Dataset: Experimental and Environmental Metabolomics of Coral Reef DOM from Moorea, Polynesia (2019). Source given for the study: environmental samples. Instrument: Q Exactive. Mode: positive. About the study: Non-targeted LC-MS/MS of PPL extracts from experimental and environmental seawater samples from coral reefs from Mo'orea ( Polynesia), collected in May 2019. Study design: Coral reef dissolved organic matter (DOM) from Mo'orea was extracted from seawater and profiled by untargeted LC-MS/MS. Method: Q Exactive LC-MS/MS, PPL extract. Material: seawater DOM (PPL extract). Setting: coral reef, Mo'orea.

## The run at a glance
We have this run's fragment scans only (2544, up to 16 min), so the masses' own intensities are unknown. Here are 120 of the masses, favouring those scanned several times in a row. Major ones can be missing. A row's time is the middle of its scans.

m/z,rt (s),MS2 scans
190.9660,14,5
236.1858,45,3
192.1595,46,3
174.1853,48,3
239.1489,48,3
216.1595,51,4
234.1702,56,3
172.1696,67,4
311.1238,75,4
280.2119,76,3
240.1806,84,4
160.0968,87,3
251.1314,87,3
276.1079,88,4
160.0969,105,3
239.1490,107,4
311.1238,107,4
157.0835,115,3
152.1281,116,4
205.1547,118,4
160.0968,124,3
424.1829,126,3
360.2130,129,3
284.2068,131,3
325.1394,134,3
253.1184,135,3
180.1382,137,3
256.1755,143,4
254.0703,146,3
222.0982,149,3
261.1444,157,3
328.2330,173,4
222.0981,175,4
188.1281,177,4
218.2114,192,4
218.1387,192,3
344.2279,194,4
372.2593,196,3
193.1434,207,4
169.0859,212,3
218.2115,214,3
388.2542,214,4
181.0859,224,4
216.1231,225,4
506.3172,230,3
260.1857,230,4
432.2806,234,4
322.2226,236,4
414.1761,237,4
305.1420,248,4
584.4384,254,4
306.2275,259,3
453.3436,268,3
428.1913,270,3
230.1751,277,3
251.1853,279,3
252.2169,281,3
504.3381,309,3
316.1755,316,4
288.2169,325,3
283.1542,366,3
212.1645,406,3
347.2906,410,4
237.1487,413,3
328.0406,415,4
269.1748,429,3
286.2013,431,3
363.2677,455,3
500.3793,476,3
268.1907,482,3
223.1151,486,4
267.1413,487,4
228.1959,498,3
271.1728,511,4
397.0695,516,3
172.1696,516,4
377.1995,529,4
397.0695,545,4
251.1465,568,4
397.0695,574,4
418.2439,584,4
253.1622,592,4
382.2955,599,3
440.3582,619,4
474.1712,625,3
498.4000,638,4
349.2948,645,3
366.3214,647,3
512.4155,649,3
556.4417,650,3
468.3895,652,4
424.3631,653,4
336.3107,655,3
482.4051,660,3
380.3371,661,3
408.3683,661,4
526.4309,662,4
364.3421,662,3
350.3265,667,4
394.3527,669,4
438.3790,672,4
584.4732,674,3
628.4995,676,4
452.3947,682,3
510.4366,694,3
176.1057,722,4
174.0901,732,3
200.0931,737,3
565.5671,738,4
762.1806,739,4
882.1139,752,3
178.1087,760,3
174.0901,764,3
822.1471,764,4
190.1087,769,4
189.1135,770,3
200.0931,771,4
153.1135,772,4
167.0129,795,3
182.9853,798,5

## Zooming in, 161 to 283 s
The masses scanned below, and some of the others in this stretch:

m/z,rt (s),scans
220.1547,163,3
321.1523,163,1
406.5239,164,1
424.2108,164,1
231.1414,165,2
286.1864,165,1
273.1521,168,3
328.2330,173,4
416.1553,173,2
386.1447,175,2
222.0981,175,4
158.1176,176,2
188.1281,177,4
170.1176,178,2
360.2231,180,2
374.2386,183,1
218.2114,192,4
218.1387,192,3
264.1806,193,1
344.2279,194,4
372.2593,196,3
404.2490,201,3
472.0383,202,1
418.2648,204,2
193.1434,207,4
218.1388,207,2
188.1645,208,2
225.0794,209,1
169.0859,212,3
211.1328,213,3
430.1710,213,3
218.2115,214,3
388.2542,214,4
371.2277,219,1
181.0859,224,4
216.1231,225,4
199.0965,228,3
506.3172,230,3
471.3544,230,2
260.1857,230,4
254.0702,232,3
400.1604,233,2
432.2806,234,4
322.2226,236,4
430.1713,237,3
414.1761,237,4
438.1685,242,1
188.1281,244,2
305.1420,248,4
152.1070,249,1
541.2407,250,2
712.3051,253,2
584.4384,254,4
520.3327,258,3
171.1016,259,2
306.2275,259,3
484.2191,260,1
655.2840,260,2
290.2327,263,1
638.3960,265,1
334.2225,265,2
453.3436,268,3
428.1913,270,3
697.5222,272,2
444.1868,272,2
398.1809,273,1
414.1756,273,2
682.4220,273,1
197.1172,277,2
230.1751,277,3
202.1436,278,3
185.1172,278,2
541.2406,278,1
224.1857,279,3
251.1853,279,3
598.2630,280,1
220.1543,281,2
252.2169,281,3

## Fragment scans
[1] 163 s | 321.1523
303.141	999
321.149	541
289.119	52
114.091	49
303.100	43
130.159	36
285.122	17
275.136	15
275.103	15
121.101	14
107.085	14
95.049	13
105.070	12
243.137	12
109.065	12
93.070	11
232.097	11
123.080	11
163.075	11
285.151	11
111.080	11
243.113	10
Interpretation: Mass differences fit H2O to 303.141. Formula candidates: C18H25O3S+ 0.21. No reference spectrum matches.

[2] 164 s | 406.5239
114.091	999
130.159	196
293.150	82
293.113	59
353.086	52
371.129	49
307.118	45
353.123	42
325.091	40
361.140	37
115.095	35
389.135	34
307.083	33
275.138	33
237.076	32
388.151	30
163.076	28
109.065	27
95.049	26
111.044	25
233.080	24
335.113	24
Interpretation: By mass alone: 130.159 C8H20N+, 114.091 C6H12NO+. No formula scored well. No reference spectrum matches.

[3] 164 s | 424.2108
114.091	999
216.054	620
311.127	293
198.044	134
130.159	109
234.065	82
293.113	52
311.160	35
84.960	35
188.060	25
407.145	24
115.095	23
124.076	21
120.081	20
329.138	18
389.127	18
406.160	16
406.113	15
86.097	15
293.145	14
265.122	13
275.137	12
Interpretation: By mass alone: 130.159 C8H20N+, 114.091 C6H12NO+. No formula scored well. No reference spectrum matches.

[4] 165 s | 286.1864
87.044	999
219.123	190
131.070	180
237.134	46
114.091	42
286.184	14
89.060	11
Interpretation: C11H28NO7+; most likely C11H24O7 as [M+NH4]+. No structure assigned. Confidence 0.71.
Structure candidates for C11H24O7 [M+NH4]+, most likely first:
  COC(O)COCCOCCOCCOCCO, p=0.15
  other, p=0.85
Peak formulas, by exact mass:
  m/z 286.184 C11H28NO7+ (precursor)
  m/z 237.134 C10H21O6+
  m/z 219.123 C10H19O5+
  m/z 131.070 C6H11O3+
  m/z 87.044 C4H7O2+

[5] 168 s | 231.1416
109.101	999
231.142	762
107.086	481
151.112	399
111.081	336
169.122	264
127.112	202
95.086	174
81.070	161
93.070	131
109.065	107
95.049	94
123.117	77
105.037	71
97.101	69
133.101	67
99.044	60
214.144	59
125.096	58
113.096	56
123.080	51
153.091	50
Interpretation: Ion formula C12H23O2S+; adduct and structure open. This scan alone may not settle the call. Confidence 0.97.
Peak formulas, by exact mass:
  m/z 231.142 C12H23O2S+ (precursor)
  m/z 169.122 C10H17O2+ (C2H6S lost)
  m/z 153.091 C9H13O2+
  m/z 151.112 C10H15O+
  m/z 133.101 C10H13+
  m/z 127.112 C8H15O+
  m/z 125.096 C8H13O+
  m/z 123.117 C9H15+
  m/z 123.080 C8H11O+
  m/z 113.096 C7H13O+
  m/z 111.081 C7H11O+
  m/z 109.101 C8H13+
  m/z 109.065 C7H9O+
  m/z 107.086 C8H11+
  m/z 105.037 C4H9OS+
  m/z 99.044 C5H7O2+
  m/z 97.101 C7H13+
  m/z 95.086 C7H11+
  m/z 95.049 C6H7O+
  m/z 93.070 C7H9+
  m/z 81.070 C6H9+

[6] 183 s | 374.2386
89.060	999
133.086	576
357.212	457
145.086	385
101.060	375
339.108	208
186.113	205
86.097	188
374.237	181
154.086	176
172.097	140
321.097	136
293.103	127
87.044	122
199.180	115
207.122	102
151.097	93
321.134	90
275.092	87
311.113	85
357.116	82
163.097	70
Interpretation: Ion formula C15H36NO9+; adduct and structure open. Confidence 1.00. Class: Glycerolipids.
Peak formulas, by exact mass:
  m/z 374.237 C15H36NO9+ (precursor)
  m/z 357.212 C15H33O9+ (NH3 lost)
  m/z 186.113 C9H16NO3+
  m/z 172.097 C8H14NO3+
  m/z 163.097 C7H15O4+
  m/z 154.086 C8H12NO2+
  m/z 151.097 C6H15O4+
  m/z 145.086 C7H13O3+
  m/z 133.086 C6H13O3+
  m/z 101.060 C5H9O2+
  m/z 89.060 C4H9O2+
  m/z 87.044 C4H7O2+

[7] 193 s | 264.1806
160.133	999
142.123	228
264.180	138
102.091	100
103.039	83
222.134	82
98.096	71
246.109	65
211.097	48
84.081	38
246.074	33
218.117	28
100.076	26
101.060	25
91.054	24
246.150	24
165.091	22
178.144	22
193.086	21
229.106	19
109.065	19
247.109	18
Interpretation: C12H26NO5+; most likely C12H25NO5 as [M+H]+. No structure assigned. Confidence 0.90.
Peak formulas, by exact mass:
  m/z 264.180 C12H26NO5+ (precursor)
  m/z 222.134 C9H20NO5+ (C3H6 lost)
  m/z 160.133 C8H18NO2+
  m/z 142.123 C8H16NO+
  m/z 103.039 C4H7O3+
  m/z 102.091 C5H12NO+
  m/z 98.096 C6H12N+

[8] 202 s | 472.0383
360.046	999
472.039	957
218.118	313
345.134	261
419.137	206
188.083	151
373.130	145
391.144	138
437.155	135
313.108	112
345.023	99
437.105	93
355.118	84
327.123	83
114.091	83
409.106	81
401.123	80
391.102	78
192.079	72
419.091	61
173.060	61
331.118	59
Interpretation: By mass alone: 114.091 C6H12NO+. No formula scored well. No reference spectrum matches.

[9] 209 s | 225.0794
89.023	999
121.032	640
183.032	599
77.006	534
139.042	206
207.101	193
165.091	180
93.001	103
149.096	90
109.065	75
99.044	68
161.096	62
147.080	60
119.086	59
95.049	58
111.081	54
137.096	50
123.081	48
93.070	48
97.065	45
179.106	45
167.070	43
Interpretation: C8H17O5S+; most likely C8H16O5S as [M+H]+. No structure assigned. Confidence 0.93.
Peak formulas, by exact mass:
  m/z 183.032 C5H11O5S+ (C3H6 lost)
  m/z 139.042 C4H11O3S+ (C4H6O2 lost)
  m/z 123.081 C8H11O+
  m/z 121.032 C4H9O2S+
  m/z 111.081 C7H11O+
  m/z 109.065 C7H9O+
  m/z 99.044 C5H7O2+
  m/z 97.065 C6H9O+
  m/z 95.049 C6H7O+
  m/z 93.070 C7H9+
  m/z 93.001 C2H5O2S+
  m/z 89.023 C3H5O3+
  m/z 77.006 C2H5OS+

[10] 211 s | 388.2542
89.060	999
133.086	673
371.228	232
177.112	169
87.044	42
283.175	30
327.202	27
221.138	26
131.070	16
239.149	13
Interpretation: Best structure, with high confidence: Octaethylene glycol, OCCOCCOCCOCCOCCOCCOCCOCCO (C16H34O9, [M+NH4]+). Confidence 0.91. Class: Organooxygen compounds.
Structure candidates for C16H34O9 [M+NH4]+, most likely first:
  Octaethylene glycol, OCCOCCOCCOCCOCCOCCOCCOCCO, p=0.91
  other, p=0.09
Peak formulas, by exact mass:
  m/z 371.228 C16H35O9+ (NH3 lost)
  m/z 177.112 C8H17O4+
  m/z 133.086 C6H13O3+
  m/z 89.060 C4H9O2+
  m/z 87.044 C4H7O2+

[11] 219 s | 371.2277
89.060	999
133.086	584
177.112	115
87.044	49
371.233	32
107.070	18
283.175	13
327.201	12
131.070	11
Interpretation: Elutes with scan 10, and together they fit one molecule, C16H34O9, as [M+NH4]+ there and [M+H]+ here. The ion is then C16H35O9+.
Peak formulas, by exact mass:
  m/z 177.112 C8H17O4+
  m/z 133.086 C6H13O3+
  m/z 89.060 C4H9O2+
  m/z 87.044 C4H7O2+

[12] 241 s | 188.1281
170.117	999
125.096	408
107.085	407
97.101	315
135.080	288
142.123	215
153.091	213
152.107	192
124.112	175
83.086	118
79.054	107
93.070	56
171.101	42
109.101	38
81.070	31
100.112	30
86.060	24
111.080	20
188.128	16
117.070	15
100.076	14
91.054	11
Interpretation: Tentatively 9-amino-9-oxononanoic acid, NC(=O)CCCCCCCC(=O)O (C9H17NO3, [M+H]+). Confidence 0.53. Class: Fatty Acyls.
Structure candidates for C9H17NO3 [M+H]+, most likely first:
  9-amino-9-oxononanoic acid, NC(=O)CCCCCCCC(=O)O, p=0.53
  8-amino-7-oxononanoic acid, CC(N)C(=O)CCCCCC(=O)O, p=0.07
  8-amino-2-methyl-8-oxooctanoic acid, CC(CCCCCC(N)=O)C(=O)O, p=0.05
  other, p=0.35
Peak formulas, by exact mass:
  m/z 188.128 C9H18NO3+ (precursor)
  m/z 171.101 C9H15O3+ (NH3 lost)
  m/z 170.117 C9H16NO2+ (H2O lost)
  m/z 153.091 C9H13O2+ (H2O + NH3 lost)
  m/z 152.107 C9H14NO+ (2 H2O lost)
  m/z 142.123 C8H16NO+ (CH2O2 lost)
  m/z 135.080 C9H11O+ (2 H2O + NH3 lost)
  m/z 125.096 C8H13O+ (CH5NO2 lost)
  m/z 124.112 C8H14N+ (CH2O2 + H2O lost)
  m/z 107.085 C8H11+
  m/z 97.101 C7H13+ (C2H5NO3 lost)
  m/z 93.070 C7H9+
  m/z 83.086 C6H11+
  m/z 79.054 C6H7+

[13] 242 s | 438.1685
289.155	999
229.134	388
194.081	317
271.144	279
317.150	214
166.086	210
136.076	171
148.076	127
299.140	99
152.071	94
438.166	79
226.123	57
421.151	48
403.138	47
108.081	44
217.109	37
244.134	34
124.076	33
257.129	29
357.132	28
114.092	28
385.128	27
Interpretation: By mass alone: 166.086 C9H12NO2+, 152.071 C8H10NO2+, 136.076 C8H10NO+. Commonly read as 136.076 (tyrosine immonium), though other structures fit. No formula scored well. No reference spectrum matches.

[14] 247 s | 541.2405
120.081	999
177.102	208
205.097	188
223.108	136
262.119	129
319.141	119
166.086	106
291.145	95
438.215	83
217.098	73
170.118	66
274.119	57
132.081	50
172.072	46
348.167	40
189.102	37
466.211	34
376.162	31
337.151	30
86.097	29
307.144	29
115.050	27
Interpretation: C26H33N6O7+; most likely C26H32N6O7 as [M+H]+. No structure assigned. Confidence 0.99. Class: Polypeptides.
Peak formulas, by exact mass:
  m/z 319.141 C15H19N4O4+
  m/z 274.119 C14H16N3O3+
  m/z 262.119 C13H16N3O3+
  m/z 223.108 C11H15N2O3+
  m/z 217.098 C12H13N2O2+
  m/z 205.097 C11H13N2O2+
  m/z 177.102 C10H13N2O+
  m/z 172.072 C6H10N3O3+
  m/z 170.118 C9H16NO2+
  m/z 166.086 C9H12NO2+
  m/z 132.081 C9H10N+
  m/z 120.081 C8H10N+

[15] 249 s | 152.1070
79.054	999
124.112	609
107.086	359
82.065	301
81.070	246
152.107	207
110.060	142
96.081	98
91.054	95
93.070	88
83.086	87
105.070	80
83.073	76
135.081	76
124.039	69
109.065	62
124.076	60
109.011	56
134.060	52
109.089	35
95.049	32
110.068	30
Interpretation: Appears at about the same time as scan 12, and together they fit one molecule, C9H17NO3, as [M+H]+ there and [M+H-2H2O]+ here. The ion is then C9H14NO+.
Peak formulas, by exact mass:
  m/z 152.107 C9H14NO+ (precursor)
  m/z 135.081 C9H11O+ (NH3 lost)
  m/z 124.112 C8H14N+ (CO lost)
  m/z 124.076 C7H10NO+ (C2H4 lost)
  m/z 110.060 C6H8NO+ (C3H6 lost)
  m/z 109.065 C7H9O+ (C2H5N lost)
  m/z 107.086 C8H11+ (CH3NO lost)
  m/z 105.070 C8H9+ (CH5NO lost)
  m/z 96.081 C6H10N+ (C3H4O lost)
  m/z 93.070 C7H9+ (C2H5NO lost)
  m/z 91.054 C7H7+ (C2H7NO lost)
  m/z 83.086 C6H11+ (C3H3NO lost)
  m/z 82.065 C5H8N+ (C4H6O lost)
  m/z 81.070 C6H9+ (C3H5NO lost)
  m/z 79.054 C6H7+ (C3H7NO lost)

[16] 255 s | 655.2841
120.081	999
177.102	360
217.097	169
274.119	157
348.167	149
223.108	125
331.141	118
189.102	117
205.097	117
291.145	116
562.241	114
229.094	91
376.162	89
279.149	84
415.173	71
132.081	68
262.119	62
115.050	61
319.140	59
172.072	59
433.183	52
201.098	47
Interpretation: C30H39N8O9+; most likely C30H38N8O9 as [M+H]+. No structure assigned. Confidence 0.98. Class: Polypeptides.
Peak formulas, by exact mass:
  m/z 562.241 C28H32N7O6+ (C2H7NO3 lost)
  m/z 433.183 C19H25N6O6+
  m/z 415.173 C19H23N6O5+
  m/z 376.162 C17H22N5O5+
  m/z 348.167 C16H22N5O4+
  m/z 331.141 C16H19N4O4+
  m/z 319.140 C15H19N4O4+
  m/z 291.145 C14H19N4O3+
  m/z 279.149 C18H19N2O+
  m/z 274.119 C14H16N3O3+
  m/z 262.119 C13H16N3O3+
  m/z 229.094 C8H13N4O4+
  m/z 223.108 C11H15N2O3+
  m/z 217.097 C12H13N2O2+
  m/z 205.097 C11H13N2O2+
  m/z 201.098 C7H13N4O3+
  m/z 189.102 C11H13N2O+
  m/z 177.102 C10H13N2O+
  m/z 172.072 C6H10N3O3+
  m/z 132.081 C9H10N+
  m/z 120.081 C8H10N+
  m/z 115.050 C4H7N2O2+

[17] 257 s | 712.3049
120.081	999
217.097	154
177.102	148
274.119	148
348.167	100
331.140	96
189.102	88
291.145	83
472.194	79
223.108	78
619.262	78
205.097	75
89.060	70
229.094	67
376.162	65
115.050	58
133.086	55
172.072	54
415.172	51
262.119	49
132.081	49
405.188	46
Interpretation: C32H42N9O10+; most likely C32H41N9O10 as [M+H]+. No structure assigned. Confidence 0.97. Class: Polypeptides.
Peak formulas, by exact mass:
  m/z 619.262 C30H35N8O7+ (C2H7NO3 lost)
  m/z 348.167 C16H22N5O4+
  m/z 331.140 C16H19N4O4+
  m/z 291.145 C14H19N4O3+
  m/z 274.119 C14H16N3O3+
  m/z 262.119 C13H16N3O3+
  m/z 223.108 C11H15N2O3+
  m/z 217.097 C12H13N2O2+
  m/z 205.097 C11H13N2O2+
  m/z 189.102 C11H13N2O+
  m/z 177.102 C10H13N2O+
  m/z 172.072 C6H10N3O3+
  m/z 133.086 C6H13O3+
  m/z 132.081 C9H10N+
  m/z 120.081 C8H10N+
  m/z 115.050 C4H7N2O2+
  m/z 89.060 C4H9O2+

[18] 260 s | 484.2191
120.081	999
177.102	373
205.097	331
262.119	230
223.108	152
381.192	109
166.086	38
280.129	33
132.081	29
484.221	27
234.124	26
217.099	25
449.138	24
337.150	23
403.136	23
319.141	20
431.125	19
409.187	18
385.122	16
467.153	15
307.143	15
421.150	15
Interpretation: Level 3: related to the [M+H]+ ion of PheGlyGlyPhe, NC(Cc1ccccc1)C(=O)NCC(=O)NCC(=O)NC(Cc1ccccc1)C(=O)O, with +C2H3NO (+57.0215 Da). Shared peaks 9, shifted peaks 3. That gives C24H29N5O6 ([M+H]+). Treat the relationship as a lead only.
Peak formulas, by exact mass:
  m/z 484.221 C24H30N5O6+ (precursor)
  m/z 409.187 C22H25N4O4+ (C2H5NO2 lost)
  m/z 381.192 C21H25N4O3+
  m/z 337.150 C15H21N4O5+
  m/z 280.129 C13H18N3O4+
  m/z 262.119 C13H16N3O3+
  m/z 234.124 C12H16N3O2+
  m/z 223.108 C11H15N2O3+
  m/z 205.097 C11H13N2O2+
  m/z 177.102 C10H13N2O+
  m/z 166.086 C9H12NO2+
  m/z 132.081 C9H10N+
  m/z 120.081 C8H10N+

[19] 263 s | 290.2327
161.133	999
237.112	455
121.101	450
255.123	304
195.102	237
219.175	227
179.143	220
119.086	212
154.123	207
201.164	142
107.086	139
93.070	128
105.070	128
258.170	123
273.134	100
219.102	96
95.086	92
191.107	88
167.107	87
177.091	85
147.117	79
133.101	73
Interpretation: Ion formula C15H32NO4+; adduct and structure open. Confidence 0.97.
Peak formulas, by exact mass:
  m/z 219.175 C15H23O+
  m/z 201.164 C15H21+
  m/z 179.143 C12H19O+
  m/z 161.133 C12H17+
  m/z 154.123 C9H16NO+
  m/z 147.117 C11H15+
  m/z 133.101 C10H13+
  m/z 121.101 C9H13+
  m/z 119.086 C9H11+
  m/z 107.086 C8H11+
  m/z 105.070 C8H9+
  m/z 95.086 C7H11+
  m/z 93.070 C7H9+

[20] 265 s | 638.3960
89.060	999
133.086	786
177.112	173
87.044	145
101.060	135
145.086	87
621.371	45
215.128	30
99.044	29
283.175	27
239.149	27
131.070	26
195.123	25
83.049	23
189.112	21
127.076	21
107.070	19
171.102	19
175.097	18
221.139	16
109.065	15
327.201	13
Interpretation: C27H60NO15+; most likely C27H56O15 as [M+NH4]+. No structure assigned. Confidence 0.96. Class: Glycerolipids.
Structure candidates for C27H56O15 [M+NH4]+, most likely first:
  OCCOCCOCCOCCOCCOCCOCCOCCOCCOCCOCCOCOCCOCCO, p=0.11
  OCCOCCOCCOCCOCCOCCOCC(O)COCCOCCOCCOCCOCCOCCO (in silico), p=0.10
  other, p=0.79
Peak formulas, by exact mass:
  m/z 621.371 C27H57O15+ (NH3 lost)
  m/z 177.112 C8H17O4+
  m/z 145.086 C7H13O3+
  m/z 133.086 C6H13O3+
  m/z 101.060 C5H9O2+
  m/z 89.060 C4H9O2+
  m/z 87.044 C4H7O2+

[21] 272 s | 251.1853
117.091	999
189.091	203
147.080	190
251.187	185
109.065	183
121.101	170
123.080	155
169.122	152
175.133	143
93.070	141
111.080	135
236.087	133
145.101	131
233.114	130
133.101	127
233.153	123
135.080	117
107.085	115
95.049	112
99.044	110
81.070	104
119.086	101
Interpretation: C12H27O5+; most likely C12H26O5 as [M+H]+. No structure assigned. Confidence 0.98. Class: Organooxygen compounds.
Peak formulas, by exact mass:
  m/z 251.187 C12H27O5+ (precursor)
  m/z 175.133 C9H19O3+ (C3H8O2 lost)
  m/z 169.122 C10H17O2+
  m/z 135.080 C9H11O+
  m/z 133.101 C10H13+
  m/z 123.080 C8H11O+
  m/z 121.101 C9H13+
  m/z 119.086 C9H11+
  m/z 117.091 C6H13O2+
  m/z 111.080 C7H11O+
  m/z 109.065 C7H9O+
  m/z 107.085 C8H11+
  m/z 99.044 C5H7O2+
  m/z 95.049 C6H7O+
  m/z 93.070 C7H9+
  m/z 81.070 C6H9+

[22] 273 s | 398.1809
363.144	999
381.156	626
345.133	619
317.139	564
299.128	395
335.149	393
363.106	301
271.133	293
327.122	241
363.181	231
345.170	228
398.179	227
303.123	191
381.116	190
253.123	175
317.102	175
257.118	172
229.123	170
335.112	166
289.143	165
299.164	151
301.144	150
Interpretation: Ion formula C19H28NO8+; adduct and structure open. Confidence 1.00.
Peak formulas, by exact mass:
  m/z 398.179 C19H28NO8+ (precursor)
  m/z 381.156 C19H25O8+ (NH3 lost)
  m/z 363.144 C19H23O7+ (H2O + NH3 lost)
  m/z 345.133 C19H21O6+ (2 H2O + NH3 lost)
  m/z 335.149 C18H23O6+ (CH5NO2 lost)
  m/z 335.112 C17H19O7+
  m/z 327.122 C19H19O5+
  m/z 317.139 C18H21O5+
  m/z 317.102 C17H17O6+
  m/z 303.123 C17H19O5+
  m/z 301.144 C18H21O4+
  m/z 299.128 C18H19O4+
  m/z 289.143 C17H21O4+
  m/z 271.133 C17H19O3+
  m/z 257.118 C16H17O3+
  m/z 253.123 C17H17O2+
  m/z 229.123 C15H17O2+

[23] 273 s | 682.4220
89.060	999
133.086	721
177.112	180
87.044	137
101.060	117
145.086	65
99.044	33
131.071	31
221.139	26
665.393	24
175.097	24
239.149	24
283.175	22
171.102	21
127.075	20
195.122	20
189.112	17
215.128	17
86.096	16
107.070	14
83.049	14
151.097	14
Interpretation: C29H64NO16+; most likely C29H60O16 as [M+NH4]+. No structure assigned. Confidence 0.79.
Structure candidates for C29H60O16 [M+NH4]+, most likely first:
  OCCOCCOCCOCCOCCOCCOCCOCC(O)COCCOCCOCCOCCOCCOCCO (in silico), p=0.09
  COC(O)COCCOCCOCCOCCOCCOCCOCCOCCOCCOCCOCCOCCOCCO, p=0.05
  OCCOCCOCCOCCOCCOCCOCC(O)CC(O)COCCOCCOCCOCCOCCOCCO (in silico), p=0.03
  other, p=0.83
Peak formulas, by exact mass:
  m/z 177.112 C8H17O4+
  m/z 145.086 C7H13O3+
  m/z 133.086 C6H13O3+
  m/z 101.060 C5H9O2+
  m/z 89.060 C4H9O2+
  m/z 87.044 C4H7O2+

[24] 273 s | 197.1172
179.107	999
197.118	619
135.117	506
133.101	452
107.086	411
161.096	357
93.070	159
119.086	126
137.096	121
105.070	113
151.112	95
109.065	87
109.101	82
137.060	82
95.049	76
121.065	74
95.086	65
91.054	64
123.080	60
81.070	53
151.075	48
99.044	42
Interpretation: [M+H]+ of Loliolide (C11H16O3); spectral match. CC1(C)CC(O)CC2(C)OC(=O)C=C12. Belongs to Organoheterocyclic compounds > Benzofurans.
Peak formulas, by exact mass:
  m/z 197.118 C11H17O3+ (precursor)
  m/z 179.107 C11H15O2+ (H2O lost)
  m/z 161.096 C11H13O+ (2 H2O lost)
  m/z 151.112 C10H15O+ (CH2O2 lost)
  m/z 151.075 C9H11O2+ (C2H6O lost)
  m/z 137.096 C9H13O+ (C2H4O2 lost)
  m/z 137.060 C8H9O2+ (C3H8O lost)
  m/z 135.117 C10H15+ (CH2O3 lost)
  m/z 133.101 C10H13+ (CH2O2 + H2O lost)
  m/z 123.080 C8H11O+ (C3H6O2 lost)
  m/z 121.065 C8H9O+ (C3H8O2 lost)
  m/z 119.086 C9H11+ (C2H6O3 lost)
  m/z 109.101 C8H13+ (C3H4O3 lost)
  m/z 109.065 C7H9O+ (C4H8O2 lost)
  m/z 107.086 C8H11+ (C3H6O3 lost)
  m/z 105.070 C8H9+ (C3H8O3 lost)
  m/z 99.044 C5H7O2+ (C6H10O lost)
  m/z 95.086 C7H11+
  m/z 95.049 C6H7O+
  m/z 93.070 C7H9+
  m/z 91.054 C7H7+
  m/z 81.070 C6H9+

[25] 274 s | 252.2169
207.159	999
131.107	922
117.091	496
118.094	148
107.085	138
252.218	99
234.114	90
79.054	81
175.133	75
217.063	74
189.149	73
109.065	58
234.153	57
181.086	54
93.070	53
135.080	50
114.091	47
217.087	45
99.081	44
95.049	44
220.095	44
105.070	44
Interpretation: C12H30NO4+; most likely C12H26O4 as [M+NH4]+. No structure assigned. Confidence 0.91. Class: Organooxygen compounds.
Peak formulas, by exact mass:
  m/z 252.218 C12H30NO4+ (precursor)
  m/z 207.159 C10H23O4+ (C2H7N lost)
  m/z 189.149 C10H21O3+
  m/z 175.133 C9H19O3+
  m/z 131.107 C7H15O2+
  m/z 117.091 C6H13O2+
  m/z 109.065 C7H9O+
  m/z 107.085 C8H11+
  m/z 105.070 C8H9+
  m/z 99.081 C6H11O+
  m/z 95.049 C6H7O+
  m/z 93.070 C7H9+
  m/z 79.054 C6H7+

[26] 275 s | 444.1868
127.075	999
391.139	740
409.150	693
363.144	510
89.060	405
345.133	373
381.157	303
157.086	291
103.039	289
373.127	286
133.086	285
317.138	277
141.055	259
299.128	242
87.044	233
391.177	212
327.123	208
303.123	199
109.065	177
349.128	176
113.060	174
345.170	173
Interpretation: C20H30NO10+; most likely C20H26O10 as [M+NH4]+. No structure assigned. Confidence 0.95.
Peak formulas, by exact mass:
  m/z 409.150 C20H25O9+ (H2O + NH3 lost)
  m/z 391.139 C20H23O8+ (2 H2O + NH3 lost)
  m/z 363.144 C19H23O7+
  m/z 349.128 C18H21O7+
  m/z 345.133 C19H21O6+
  m/z 327.123 C19H19O5+
  m/z 317.138 C18H21O5+
  m/z 303.123 C17H19O5+
  m/z 299.128 C18H19O4+
  m/z 157.086 C8H13O3+
  m/z 141.055 C7H9O3+
  m/z 133.086 C6H13O3+
  m/z 127.075 C7H11O2+
  m/z 113.060 C6H9O2+
  m/z 109.065 C7H9O+
  m/z 103.039 C4H7O3+
  m/z 89.060 C4H9O2+
  m/z 87.044 C4H7O2+

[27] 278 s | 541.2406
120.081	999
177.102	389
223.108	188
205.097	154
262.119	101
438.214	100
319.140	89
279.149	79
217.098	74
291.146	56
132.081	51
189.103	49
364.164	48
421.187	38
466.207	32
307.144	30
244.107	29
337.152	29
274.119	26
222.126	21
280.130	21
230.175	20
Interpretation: C26H33N6O7+; most likely C26H32N6O7 as [M+H]+. No structure assigned. Confidence 1.00. Class: Polypeptides.
Peak formulas, by exact mass:
  m/z 438.214 C23H28N5O4+
  m/z 319.140 C15H19N4O4+
  m/z 291.146 C14H19N4O3+
  m/z 279.149 C18H19N2O+
  m/z 262.119 C13H16N3O3+
  m/z 223.108 C11H15N2O3+
  m/z 217.098 C12H13N2O2+
  m/z 205.097 C11H13N2O2+
  m/z 177.102 C10H13N2O+
  m/z 132.081 C9H10N+
  m/z 120.081 C8H10N+

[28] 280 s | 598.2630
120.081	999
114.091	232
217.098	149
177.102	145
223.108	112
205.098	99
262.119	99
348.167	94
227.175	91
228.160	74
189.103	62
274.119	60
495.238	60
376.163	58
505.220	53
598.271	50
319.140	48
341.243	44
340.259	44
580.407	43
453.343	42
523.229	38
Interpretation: C28H36N7O8+; most likely C28H35N7O8 as [M+H]+. No structure assigned. Confidence 0.91. Class: Polypeptides.
Peak formulas, by exact mass:
  m/z 505.220 C26H29N6O5+ (C2H7NO3 lost)
  m/z 348.167 C16H22N5O4+
  m/z 319.140 C15H19N4O4+
  m/z 274.119 C14H16N3O3+
  m/z 262.119 C13H16N3O3+
  m/z 228.160 C12H22NO3+
  m/z 227.175 C12H23N2O2+
  m/z 223.108 C11H15N2O3+
  m/z 217.098 C12H13N2O2+
  m/z 205.098 C11H13N2O2+
  m/z 189.103 C11H13N2O+
  m/z 177.102 C10H13N2O+
  m/z 120.081 C8H10N+
  m/z 114.091 C6H12NO+

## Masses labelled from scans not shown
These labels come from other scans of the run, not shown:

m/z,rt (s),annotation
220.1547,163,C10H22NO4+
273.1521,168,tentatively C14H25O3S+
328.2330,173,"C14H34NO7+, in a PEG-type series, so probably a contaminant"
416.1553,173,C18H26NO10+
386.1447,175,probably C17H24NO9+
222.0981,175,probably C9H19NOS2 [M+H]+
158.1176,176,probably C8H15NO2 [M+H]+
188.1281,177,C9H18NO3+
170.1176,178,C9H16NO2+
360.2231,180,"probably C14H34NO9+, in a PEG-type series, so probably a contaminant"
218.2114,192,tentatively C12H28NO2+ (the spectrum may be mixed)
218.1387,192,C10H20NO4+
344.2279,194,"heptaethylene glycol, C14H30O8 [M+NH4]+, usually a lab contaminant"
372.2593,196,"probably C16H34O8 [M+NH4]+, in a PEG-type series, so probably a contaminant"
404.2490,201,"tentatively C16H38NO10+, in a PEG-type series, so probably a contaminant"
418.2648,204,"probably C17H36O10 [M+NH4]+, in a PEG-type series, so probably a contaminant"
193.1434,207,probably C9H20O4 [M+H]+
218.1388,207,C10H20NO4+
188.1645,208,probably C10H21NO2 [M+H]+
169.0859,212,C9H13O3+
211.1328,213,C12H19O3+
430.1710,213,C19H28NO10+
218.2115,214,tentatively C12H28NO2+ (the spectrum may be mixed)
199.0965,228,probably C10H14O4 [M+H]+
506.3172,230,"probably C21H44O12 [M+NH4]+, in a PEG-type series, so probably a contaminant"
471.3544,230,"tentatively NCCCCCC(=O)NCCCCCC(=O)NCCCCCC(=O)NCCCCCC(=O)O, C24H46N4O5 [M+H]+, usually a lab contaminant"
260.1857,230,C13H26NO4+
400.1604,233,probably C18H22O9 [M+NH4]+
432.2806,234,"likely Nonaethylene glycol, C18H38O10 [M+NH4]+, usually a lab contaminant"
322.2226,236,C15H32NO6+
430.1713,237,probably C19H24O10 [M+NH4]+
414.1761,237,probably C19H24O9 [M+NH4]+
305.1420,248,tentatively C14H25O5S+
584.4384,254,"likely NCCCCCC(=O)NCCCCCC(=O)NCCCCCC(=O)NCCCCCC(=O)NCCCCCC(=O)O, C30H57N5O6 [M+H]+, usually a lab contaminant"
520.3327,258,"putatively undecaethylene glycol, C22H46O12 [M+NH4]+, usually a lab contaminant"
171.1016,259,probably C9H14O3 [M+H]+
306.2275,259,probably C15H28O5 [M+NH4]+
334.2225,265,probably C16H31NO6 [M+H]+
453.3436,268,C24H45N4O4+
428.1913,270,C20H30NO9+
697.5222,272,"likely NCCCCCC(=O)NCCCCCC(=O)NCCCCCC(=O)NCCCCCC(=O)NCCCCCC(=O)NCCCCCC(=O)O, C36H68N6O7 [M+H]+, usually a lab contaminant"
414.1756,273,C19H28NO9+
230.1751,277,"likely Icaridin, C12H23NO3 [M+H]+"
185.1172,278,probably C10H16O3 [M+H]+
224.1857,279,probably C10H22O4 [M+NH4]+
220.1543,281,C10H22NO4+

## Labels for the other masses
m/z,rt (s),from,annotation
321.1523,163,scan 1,unassigned
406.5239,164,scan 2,unassigned
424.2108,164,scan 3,unassigned
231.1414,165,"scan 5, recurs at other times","probably C12H23O2S+ (perhaps background, or a peak's tail)"
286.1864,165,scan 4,probably C11H24O7 [M+NH4]+
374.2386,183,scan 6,"C15H36NO9+, in a PEG-type series, so probably a contaminant"
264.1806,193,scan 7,probably C12H25NO5 [M+H]+
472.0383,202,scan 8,unassigned
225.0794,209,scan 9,probably C8H16O5S [M+H]+
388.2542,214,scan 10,"Octaethylene glycol, C16H34O9 [M+NH4]+, usually a lab contaminant"
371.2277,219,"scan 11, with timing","probably [M+H]+ of the molecule that gives 388.2542 (Octaethylene glycol), usually a lab contaminant"
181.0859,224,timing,probably [M+H-H2O]+ of the molecule that gives 199.0965 (C10H14O4)
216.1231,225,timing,probably [M+NH4]+ of the molecule that gives 199.0965 (C10H14O4)
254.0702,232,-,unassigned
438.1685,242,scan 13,unassigned
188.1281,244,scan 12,"tentatively 9-amino-9-oxononanoic acid, C9H17NO3 [M+H]+"
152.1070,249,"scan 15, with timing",probably [M+H-2H2O]+ of the molecule that gives 188.1281 (tentatively 9-amino-9-oxononanoic acid)
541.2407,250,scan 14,probably C26H32N6O7 [M+H]+
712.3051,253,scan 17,probably C32H41N9O10 [M+H]+
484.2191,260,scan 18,probably C24H29N5O6 [M+H]+
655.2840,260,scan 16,probably C30H38N8O9 [M+H]+
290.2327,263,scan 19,C15H32NO4+
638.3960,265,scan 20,"probably C27H56O15 [M+NH4]+, in a PEG-type series, so probably a contaminant"
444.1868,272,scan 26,probably C20H26O10 [M+NH4]+
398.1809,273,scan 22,C19H28NO8+
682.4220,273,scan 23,"probably C29H60O16 [M+NH4]+, in a PEG-type series, so probably a contaminant"
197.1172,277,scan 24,"putatively Loliolide, C11H16O3 [M+H]+"
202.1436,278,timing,probably [M+NH4]+ of the molecule that gives 185.1172 (C10H16O3)
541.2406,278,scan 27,probably C26H32N6O7 [M+H]+
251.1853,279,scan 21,probably C12H26O5 [M+H]+
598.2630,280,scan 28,probably C28H35N7O8 [M+H]+
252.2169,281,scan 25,probably C12H26O4 [M+NH4]+

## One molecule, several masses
- At 214 s, 2 masses probably come from one molecule, Octaethylene glycol (C16H34O9), usually a lab contaminant: 388.2542 [M+NH4]+ and 371.2277 [M+H]+.
- At 228 s, 3 masses probably come from one molecule, C10H14O4: 199.0965 [M+H]+, 216.1231 [M+NH4]+ and 181.0859 [M+H-H2O]+.
- At 244 s, 2 masses probably come from one molecule, tentatively 9-amino-9-oxononanoic acid (C9H17NO3): 188.1281 [M+H]+ and 152.1070 [M+H-2H2O]+.
- At 278 s, 2 masses probably come from one molecule, C10H16O3: 185.1172 [M+H]+ and 202.1436 [M+NH4]+.